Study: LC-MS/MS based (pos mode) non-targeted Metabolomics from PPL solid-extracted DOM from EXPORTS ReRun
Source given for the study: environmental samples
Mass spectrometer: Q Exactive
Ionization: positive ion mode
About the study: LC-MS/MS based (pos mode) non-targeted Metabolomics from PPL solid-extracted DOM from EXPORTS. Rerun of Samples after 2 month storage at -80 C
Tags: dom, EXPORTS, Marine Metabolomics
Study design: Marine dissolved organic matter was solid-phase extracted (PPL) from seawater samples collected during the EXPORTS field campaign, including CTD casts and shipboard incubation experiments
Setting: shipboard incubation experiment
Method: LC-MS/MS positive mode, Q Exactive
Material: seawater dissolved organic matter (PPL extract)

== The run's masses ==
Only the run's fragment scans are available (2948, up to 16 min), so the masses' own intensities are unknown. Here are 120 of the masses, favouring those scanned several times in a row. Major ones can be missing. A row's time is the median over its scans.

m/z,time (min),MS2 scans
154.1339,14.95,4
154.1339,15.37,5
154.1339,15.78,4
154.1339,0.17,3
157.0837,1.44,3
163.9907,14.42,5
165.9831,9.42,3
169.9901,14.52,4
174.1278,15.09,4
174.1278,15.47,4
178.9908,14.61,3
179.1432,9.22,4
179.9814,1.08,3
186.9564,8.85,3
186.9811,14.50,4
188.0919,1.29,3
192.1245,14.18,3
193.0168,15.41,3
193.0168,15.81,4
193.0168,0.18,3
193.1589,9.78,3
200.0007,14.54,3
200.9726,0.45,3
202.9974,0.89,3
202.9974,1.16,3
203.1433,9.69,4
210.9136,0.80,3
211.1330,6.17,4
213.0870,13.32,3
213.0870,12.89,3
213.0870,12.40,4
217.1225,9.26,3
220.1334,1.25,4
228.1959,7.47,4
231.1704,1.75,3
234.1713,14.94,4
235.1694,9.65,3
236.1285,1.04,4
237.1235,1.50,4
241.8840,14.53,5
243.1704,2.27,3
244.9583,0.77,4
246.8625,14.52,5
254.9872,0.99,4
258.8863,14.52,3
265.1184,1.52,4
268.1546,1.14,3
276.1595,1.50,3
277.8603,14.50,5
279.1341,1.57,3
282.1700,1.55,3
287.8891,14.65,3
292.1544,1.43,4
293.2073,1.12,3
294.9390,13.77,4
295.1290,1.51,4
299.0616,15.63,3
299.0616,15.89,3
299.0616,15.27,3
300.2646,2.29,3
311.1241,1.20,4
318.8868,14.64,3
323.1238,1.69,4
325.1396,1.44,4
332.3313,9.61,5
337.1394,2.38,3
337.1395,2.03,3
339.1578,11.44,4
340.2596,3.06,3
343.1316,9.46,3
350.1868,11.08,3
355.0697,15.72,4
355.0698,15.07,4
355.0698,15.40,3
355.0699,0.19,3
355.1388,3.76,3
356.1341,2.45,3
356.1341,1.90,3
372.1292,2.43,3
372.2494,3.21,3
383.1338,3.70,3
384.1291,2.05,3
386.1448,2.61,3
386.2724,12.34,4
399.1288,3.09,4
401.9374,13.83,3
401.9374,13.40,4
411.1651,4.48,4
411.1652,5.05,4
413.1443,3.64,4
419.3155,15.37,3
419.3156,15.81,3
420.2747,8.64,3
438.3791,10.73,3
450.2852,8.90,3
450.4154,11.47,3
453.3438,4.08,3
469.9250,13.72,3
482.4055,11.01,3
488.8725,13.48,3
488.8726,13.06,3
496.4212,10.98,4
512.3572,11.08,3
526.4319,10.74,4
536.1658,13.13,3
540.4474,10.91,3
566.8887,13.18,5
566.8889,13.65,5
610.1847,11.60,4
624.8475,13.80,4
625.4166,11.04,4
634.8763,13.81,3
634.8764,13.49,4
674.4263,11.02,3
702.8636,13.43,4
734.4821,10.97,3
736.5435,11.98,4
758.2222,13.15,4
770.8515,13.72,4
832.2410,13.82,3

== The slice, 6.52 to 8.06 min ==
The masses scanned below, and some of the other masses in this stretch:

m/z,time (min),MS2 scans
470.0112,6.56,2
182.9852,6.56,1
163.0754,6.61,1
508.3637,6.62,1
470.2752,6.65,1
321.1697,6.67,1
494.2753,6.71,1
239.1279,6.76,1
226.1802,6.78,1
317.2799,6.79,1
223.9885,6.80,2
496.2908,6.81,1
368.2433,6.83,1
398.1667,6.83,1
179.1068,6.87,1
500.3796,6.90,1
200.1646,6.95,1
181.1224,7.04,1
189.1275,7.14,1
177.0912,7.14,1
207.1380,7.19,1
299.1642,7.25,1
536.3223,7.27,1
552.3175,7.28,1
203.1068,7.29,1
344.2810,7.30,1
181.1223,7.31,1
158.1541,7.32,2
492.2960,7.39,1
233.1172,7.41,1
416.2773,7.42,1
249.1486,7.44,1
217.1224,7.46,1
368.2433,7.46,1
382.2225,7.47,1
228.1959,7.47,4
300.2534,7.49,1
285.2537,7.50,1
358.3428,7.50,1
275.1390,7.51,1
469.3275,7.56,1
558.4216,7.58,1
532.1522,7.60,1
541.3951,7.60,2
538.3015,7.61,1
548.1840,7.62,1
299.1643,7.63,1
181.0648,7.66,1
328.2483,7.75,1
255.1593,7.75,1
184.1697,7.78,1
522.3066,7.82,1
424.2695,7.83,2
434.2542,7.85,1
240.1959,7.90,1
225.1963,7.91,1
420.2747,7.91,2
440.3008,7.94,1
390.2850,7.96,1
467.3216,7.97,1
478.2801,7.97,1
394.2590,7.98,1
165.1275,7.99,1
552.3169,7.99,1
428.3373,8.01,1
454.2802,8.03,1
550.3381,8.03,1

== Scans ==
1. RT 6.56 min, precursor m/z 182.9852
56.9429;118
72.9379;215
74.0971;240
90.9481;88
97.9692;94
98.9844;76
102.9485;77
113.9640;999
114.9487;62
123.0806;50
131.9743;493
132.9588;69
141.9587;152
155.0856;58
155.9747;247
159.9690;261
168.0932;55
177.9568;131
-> Likely inorganic or metal-containing ion.

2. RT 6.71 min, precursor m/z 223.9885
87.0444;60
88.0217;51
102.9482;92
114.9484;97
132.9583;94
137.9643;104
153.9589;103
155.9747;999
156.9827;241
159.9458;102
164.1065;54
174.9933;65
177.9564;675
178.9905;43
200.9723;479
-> Likely inorganic or metal-containing ion.

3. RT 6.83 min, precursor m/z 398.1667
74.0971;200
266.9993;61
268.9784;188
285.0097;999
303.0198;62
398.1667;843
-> Likely siloxane background ion.

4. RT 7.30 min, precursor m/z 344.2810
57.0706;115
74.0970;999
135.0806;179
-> Fragments with one fitting formula: 135.0806 C9H11O+, 74.0970 C4H12N+.

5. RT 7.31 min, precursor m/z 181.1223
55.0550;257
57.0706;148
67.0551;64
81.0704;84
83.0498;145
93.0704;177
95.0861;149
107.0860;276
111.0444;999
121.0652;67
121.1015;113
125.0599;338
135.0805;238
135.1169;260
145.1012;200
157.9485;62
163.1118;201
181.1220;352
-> Ion C11H17O2+, likely [M+H]+ of C11H16O2; structure open.
Peak assignments: 181.1220 C11H17O2+ (precursor); 163.1118 C11H15O+ (H2O lost); 145.1012 C11H13+ (2 H2O lost); 135.1169 C10H15+ (CH2O2 lost); 135.0805 C9H11O+ (C2H6O lost); 125.0599 C7H9O2+ (C4H8 lost); 121.1015 C9H13+ (C2H4O2 lost); 121.0652 C8H9O+ (C3H8O lost); 111.0444 C6H7O2+ (C5H10 lost); 107.0860 C8H11+ (C3H6O2 lost); 95.0861 C7H11+ (C4H6O2 lost); 93.0704 C7H9+ (C4H8O2 lost); 83.0498 C5H7O+ (C6H10O lost); 81.0704 C6H9+; 67.0551 C5H7+; 57.0706 C4H9+; 55.0550 C4H7+

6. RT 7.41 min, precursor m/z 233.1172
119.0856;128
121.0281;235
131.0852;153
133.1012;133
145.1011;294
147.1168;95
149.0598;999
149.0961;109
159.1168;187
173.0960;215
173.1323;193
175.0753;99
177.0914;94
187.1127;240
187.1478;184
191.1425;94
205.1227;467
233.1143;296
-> The ion is C14H17O3+. Class: Organooxygen compounds.
Peak assignments: 205.1227 C13H17O2+ (CO lost); 187.1127 C13H15O+ (CH2O2 lost); 177.0914 C11H13O2+ (C3H4O lost); 175.0753 C11H11O2+ (C3H6O lost); 173.0960 C12H13O+ (C2H4O2 lost); 159.1168 C12H15+ (C2H2O3 lost); 149.0961 C10H13O+ (C4H4O2 lost); 149.0598 C9H9O2+ (C5H8O lost); 147.1168 C11H15+ (C3H2O3 lost); 145.1011 C11H13+ (C3H4O3 lost); 133.1012 C10H13+; 131.0852 C10H11+; 121.0281 C7H5O2+; 119.0856 C9H11+

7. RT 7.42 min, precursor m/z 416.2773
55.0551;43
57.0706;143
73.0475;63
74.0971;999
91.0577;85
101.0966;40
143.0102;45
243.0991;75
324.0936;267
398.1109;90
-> The ion is C18H43NO7P+. Class: Organic phosphoric acids and derivatives.
Peak assignments: 243.0991 C8H20O6P+; 143.0102 C2H8O5P+; 101.0966 C6H13O+; 57.0706 C4H9+; 55.0551 C4H7+

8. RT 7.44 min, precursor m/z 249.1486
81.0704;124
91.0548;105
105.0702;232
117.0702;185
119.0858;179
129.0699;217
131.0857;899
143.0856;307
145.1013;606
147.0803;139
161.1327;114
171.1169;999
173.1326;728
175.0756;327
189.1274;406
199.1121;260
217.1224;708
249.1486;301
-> Ion C15H21O3+, likely [M+H]+ of C15H20O3; structure open.
Peak assignments: 249.1486 C15H21O3+ (precursor); 217.1224 C14H17O2+ (CH4O lost); 199.1121 C14H15O+; 189.1274 C13H17O+ (C2H4O2 lost); 175.0756 C11H11O2+ (C4H10O lost); 173.1326 C13H17+ (C2H4O3 lost); 171.1169 C13H15+ (C2H6O3 lost); 161.1327 C12H17+ (C3H4O3 lost); 147.0803 C10H11O+; 145.1013 C11H13+; 143.0856 C11H11+; 131.0857 C10H11+; 129.0699 C10H9+; 119.0858 C9H11+; 117.0702 C9H9+; 105.0702 C8H9+; 91.0548 C7H7+; 81.0704 C6H9+

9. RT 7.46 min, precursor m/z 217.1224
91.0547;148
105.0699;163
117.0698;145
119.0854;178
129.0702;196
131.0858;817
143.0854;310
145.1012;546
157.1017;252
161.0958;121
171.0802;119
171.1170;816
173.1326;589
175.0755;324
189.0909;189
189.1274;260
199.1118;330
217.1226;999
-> The ion is C14H17O2+.
Peak assignments: 217.1226 C14H17O2+ (precursor); 199.1118 C14H15O+ (H2O lost); 189.1274 C13H17O+ (CO lost); 189.0909 C12H13O2+ (C2H4 lost); 175.0755 C11H11O2+ (C3H6 lost); 173.1326 C13H17+ (CO2 lost); 171.1170 C13H15+ (CH2O2 lost); 171.0802 C12H11O+ (C2H6O lost); 161.0958 C11H13O+ (C3H4O lost); 157.1017 C12H13+ (C2H4O2 lost); 145.1012 C11H13+ (C3H4O2 lost); 143.0854 C11H11+ (C3H6O2 lost); 131.0858 C10H11+ (C4H6O2 lost); 129.0702 C10H9+ (C4H8O2 lost); 119.0854 C9H11+ (C5H6O2 lost); 117.0698 C9H9+; 105.0699 C8H9+; 91.0547 C7H7+

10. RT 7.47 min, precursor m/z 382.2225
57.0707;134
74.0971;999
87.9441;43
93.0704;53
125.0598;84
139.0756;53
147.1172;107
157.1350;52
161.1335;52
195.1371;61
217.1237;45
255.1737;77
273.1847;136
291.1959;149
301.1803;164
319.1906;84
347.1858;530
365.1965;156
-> The ion is C20H32NO6+.
Peak assignments: 365.1965 C20H29O6+ (NH3 lost); 347.1858 C20H27O5+ (H2O + NH3 lost); 319.1906 C19H27O4+ (CH5NO2 lost); 301.1803 C19H25O3+; 291.1959 C18H27O3+ (C2H5NO3 lost); 217.1237 C14H17O2+; 161.1335 C12H17+; 147.1172 C11H15+; 139.0756 C8H11O2+; 125.0598 C7H9O2+; 93.0704 C7H9+; 57.0707 C4H9+

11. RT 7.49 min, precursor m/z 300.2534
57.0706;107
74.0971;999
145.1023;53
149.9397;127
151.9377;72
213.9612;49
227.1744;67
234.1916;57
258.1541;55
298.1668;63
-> The ion is C17H34NO3+. This scan alone may not settle the call.
Peak assignments: 145.1023 C11H13+; 74.0971 C4H12N+; 57.0706 C4H9+

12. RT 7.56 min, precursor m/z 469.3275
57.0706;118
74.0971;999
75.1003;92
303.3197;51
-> Fragments with one fitting formula: 74.0971 C4H12N+. Candidate ion formulas, none certain: C25H45N2O6+ 0.42.

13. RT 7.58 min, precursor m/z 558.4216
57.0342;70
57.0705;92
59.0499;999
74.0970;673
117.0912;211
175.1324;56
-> The ion is C27H60NO10+. Class: Organooxygen compounds.
Peak assignments: 117.0912 C6H13O2+; 59.0499 C3H7O+; 57.0705 C4H9+; 57.0342 C3H5O+

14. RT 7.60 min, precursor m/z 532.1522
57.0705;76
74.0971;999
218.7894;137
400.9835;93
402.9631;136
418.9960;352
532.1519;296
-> Fragments with one fitting formula: 74.0971 C4H12N+, 57.0705 C4H9+.

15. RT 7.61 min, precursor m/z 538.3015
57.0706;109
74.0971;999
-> Ion formula probably C28H44NO9+.
Peak assignments: 74.0971 C4H12N+; 57.0706 C4H9+

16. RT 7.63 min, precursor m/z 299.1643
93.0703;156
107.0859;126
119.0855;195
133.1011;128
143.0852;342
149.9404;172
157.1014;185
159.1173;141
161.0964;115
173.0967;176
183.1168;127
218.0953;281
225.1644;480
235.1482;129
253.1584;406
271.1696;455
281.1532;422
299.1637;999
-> The ion is C19H23O3+.
Peak assignments: 299.1637 C19H23O3+ (precursor); 271.1696 C18H23O2+ (CO lost); 235.1482 C18H19+ (CH2O2 + H2O lost); 225.1644 C17H21+ (C2H2O3 lost); 218.0953 C13H14O3+•; 183.1168 C14H15+; 173.0967 C12H13O+; 161.0964 C11H13O+; 159.1173 C12H15+; 157.1014 C12H13+; 143.0852 C11H11+; 133.1011 C10H13+; 119.0855 C9H11+; 107.0859 C8H11+; 93.0703 C7H9+

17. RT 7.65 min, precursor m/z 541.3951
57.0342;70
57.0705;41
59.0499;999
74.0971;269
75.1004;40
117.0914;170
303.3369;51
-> [M+H]+ of C27H56O10, probably PPG (9), CC(O)COC(C)COC(C)COC(C)COC(C)COC(C)COC(C)COC(C)COC(C)CO. Class: Organooxygen compounds.
Candidates for C27H56O10 [M+H]+, with the chance of each: 72% PPG (9), CC(O)COC(C)COC(C)COC(C)COC(C)COC(C)COC(C)COC(C)COC(C)CO; 28% other
Peak assignments: 117.0914 C6H13O2+; 59.0499 C3H7O+; 57.0705 C4H9+; 57.0342 C3H5O+

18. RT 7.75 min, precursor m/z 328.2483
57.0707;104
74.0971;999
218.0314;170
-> The ion is C18H34NO4+.
Peak assignments: 74.0971 C4H12N+; 57.0707 C4H9+

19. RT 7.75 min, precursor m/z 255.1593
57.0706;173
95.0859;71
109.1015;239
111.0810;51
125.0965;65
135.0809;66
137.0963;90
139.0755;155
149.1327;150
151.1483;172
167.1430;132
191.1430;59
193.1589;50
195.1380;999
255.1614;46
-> Ion C14H23O4+, likely [M+H]+ of C14H22O4; structure open.
Peak assignments: 255.1614 C14H23O4+ (precursor); 195.1380 C12H19O2+ (C2H4O2 lost); 193.1589 C13H21O+ (CH2O3 lost); 191.1430 C13H19O+ (CH2O2 + H2O lost); 167.1430 C11H19O+ (C3H4O3 lost); 151.1483 C11H19+; 149.1327 C11H17+; 139.0755 C8H11O2+; 137.0963 C9H13O+; 135.0809 C9H11O+; 125.0965 C8H13O+; 111.0810 C7H11O+; 109.1015 C8H13+; 95.0859 C7H11+; 57.0706 C4H9+

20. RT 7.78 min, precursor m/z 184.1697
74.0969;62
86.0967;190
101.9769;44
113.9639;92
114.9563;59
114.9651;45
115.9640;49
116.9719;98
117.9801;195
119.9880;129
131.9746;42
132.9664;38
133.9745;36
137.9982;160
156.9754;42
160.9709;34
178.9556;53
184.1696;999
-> Ion formula probably C11H22NO+. Another ion of the same compound would help confirm this.

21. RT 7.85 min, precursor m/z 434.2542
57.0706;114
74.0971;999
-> Fragments with one fitting formula: 74.0971 C4H12N+. Candidate ion formulas, none certain: C24H36NO6+ 0.49.

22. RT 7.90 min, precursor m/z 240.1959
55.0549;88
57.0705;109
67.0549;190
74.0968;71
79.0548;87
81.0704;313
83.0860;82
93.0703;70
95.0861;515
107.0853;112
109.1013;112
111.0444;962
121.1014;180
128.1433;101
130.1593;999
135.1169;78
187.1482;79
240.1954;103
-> The ion is C14H26NO2+.
Peak assignments: 240.1954 C14H26NO2+ (precursor); 187.1482 C14H19+ (2 H2O + NH3 lost); 135.1169 C10H15+; 121.1014 C9H13+; 111.0444 C6H7O2+; 109.1013 C8H13+; 107.0853 C8H11+; 95.0861 C7H11+; 93.0703 C7H9+; 83.0860 C6H11+; 81.0704 C6H9+; 79.0548 C6H7+; 67.0549 C5H7+; 57.0705 C4H9+; 55.0549 C4H7+

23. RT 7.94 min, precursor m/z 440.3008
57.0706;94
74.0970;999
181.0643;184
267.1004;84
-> Ion formula probably C24H42NO6+.
Peak assignments: 74.0970 C4H12N+; 57.0706 C4H9+

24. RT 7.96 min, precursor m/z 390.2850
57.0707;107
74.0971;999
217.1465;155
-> Ion formula probably C20H40NO6+.
Peak assignments: 74.0971 C4H12N+; 57.0707 C4H9+

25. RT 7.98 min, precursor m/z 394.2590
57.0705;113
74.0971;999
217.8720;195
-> The ion is C22H36NO5+.
Peak assignments: 74.0971 C4H12N+; 57.0705 C4H9+

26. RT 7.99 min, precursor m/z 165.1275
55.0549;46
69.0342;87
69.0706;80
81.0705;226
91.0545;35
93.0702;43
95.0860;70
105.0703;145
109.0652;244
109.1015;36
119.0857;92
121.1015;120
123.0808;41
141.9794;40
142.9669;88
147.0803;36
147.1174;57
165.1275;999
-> The ion is C11H17O+.
Peak assignments: 165.1275 C11H17O+ (precursor); 147.1174 C11H15+ (H2O lost); 123.0808 C8H11O+ (C3H6 lost); 121.1015 C9H13+ (C2H4O lost); 119.0857 C9H11+ (C2H6O lost); 109.1015 C8H13+ (C3H4O lost); 109.0652 C7H9O+ (C4H8 lost); 105.0703 C8H9+ (C3H8O lost); 95.0860 C7H11+ (C4H6O lost); 93.0702 C7H9+ (C4H8O lost); 91.0545 C7H7+ (C4H10O lost); 81.0705 C6H9+ (C5H8O lost); 69.0706 C5H9+ (C6H8O lost); 69.0342 C4H5O+ (C7H12 lost); 55.0549 C4H7+

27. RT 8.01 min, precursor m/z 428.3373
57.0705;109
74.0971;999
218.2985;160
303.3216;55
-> Ion formula probably C24H46NO5+.
Peak assignments: 74.0971 C4H12N+; 57.0705 C4H9+

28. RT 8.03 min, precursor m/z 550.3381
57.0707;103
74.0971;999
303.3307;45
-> Fragments with one fitting formula: 74.0971 C4H12N+. Candidate ion formulas, none certain: C30H48NO8+ 0.27.

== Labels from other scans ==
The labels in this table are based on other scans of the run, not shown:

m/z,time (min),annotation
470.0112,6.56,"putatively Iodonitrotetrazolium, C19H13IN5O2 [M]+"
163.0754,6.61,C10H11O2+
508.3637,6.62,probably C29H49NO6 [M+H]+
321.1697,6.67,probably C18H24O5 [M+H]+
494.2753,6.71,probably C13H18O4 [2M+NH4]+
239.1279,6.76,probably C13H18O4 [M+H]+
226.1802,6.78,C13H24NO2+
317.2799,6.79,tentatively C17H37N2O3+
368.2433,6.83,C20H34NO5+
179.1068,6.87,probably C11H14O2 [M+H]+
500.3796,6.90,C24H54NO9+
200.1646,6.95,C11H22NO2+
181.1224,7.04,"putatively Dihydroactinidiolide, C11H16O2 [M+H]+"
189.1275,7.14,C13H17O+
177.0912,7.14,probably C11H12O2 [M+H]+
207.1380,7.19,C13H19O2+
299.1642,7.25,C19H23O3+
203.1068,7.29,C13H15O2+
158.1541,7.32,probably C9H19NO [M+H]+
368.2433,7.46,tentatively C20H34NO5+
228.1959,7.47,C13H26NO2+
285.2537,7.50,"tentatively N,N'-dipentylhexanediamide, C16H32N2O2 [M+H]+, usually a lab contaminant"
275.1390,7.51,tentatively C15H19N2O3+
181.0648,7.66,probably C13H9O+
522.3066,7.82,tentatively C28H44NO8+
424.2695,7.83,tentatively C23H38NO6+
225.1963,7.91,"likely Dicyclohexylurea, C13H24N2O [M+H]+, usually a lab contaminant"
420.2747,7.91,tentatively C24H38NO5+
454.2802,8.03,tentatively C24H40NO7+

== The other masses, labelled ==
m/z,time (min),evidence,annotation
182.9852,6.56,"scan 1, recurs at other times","probably an inorganic or metal-containing ion (perhaps background, or a peak's tail)"
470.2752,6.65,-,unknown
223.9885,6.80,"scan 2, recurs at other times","probably an inorganic or metal-containing ion (perhaps background, or a peak's tail)"
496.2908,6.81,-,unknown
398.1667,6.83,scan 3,probably a siloxane background ion
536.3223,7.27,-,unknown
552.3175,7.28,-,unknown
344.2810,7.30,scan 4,unknown
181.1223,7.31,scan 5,probably C11H16O2 [M+H]+
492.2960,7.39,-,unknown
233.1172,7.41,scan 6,C14H17O3+
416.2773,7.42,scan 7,C18H43NO7P+
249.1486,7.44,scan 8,probably C15H20O3 [M+H]+
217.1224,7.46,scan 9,C14H17O2+
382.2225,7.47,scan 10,C20H32NO6+
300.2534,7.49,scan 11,probably C17H34NO3+
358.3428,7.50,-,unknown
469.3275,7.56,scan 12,unknown
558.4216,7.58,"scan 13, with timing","probably [M+NH4]+ of the molecule that gives 541.3951 (likely PPG (9)), usually a lab contaminant"
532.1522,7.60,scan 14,unknown
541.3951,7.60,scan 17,"likely PPG (9), C27H56O10 [M+H]+, usually a lab contaminant"
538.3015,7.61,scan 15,tentatively C28H44NO9+
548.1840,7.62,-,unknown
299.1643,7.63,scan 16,C19H23O3+
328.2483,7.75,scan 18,C18H34NO4+
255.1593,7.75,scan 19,probably C14H22O4 [M+H]+
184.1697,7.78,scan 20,tentatively C11H22NO+
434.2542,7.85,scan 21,unknown
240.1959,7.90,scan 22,C14H26NO2+
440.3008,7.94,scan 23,tentatively C24H42NO6+
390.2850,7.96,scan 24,tentatively C20H40NO6+
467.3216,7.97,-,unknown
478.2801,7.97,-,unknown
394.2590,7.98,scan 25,C22H36NO5+
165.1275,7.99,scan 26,C11H17O+
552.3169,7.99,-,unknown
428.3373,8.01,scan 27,tentatively C24H46NO5+
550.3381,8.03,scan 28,unknown

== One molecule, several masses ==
- At 7.60 min, 2 masses probably come from one molecule, likely PPG (9) (C27H56O10), usually a lab contaminant: 541.3951 [M+H]+ and 558.4216 [M+NH4]+.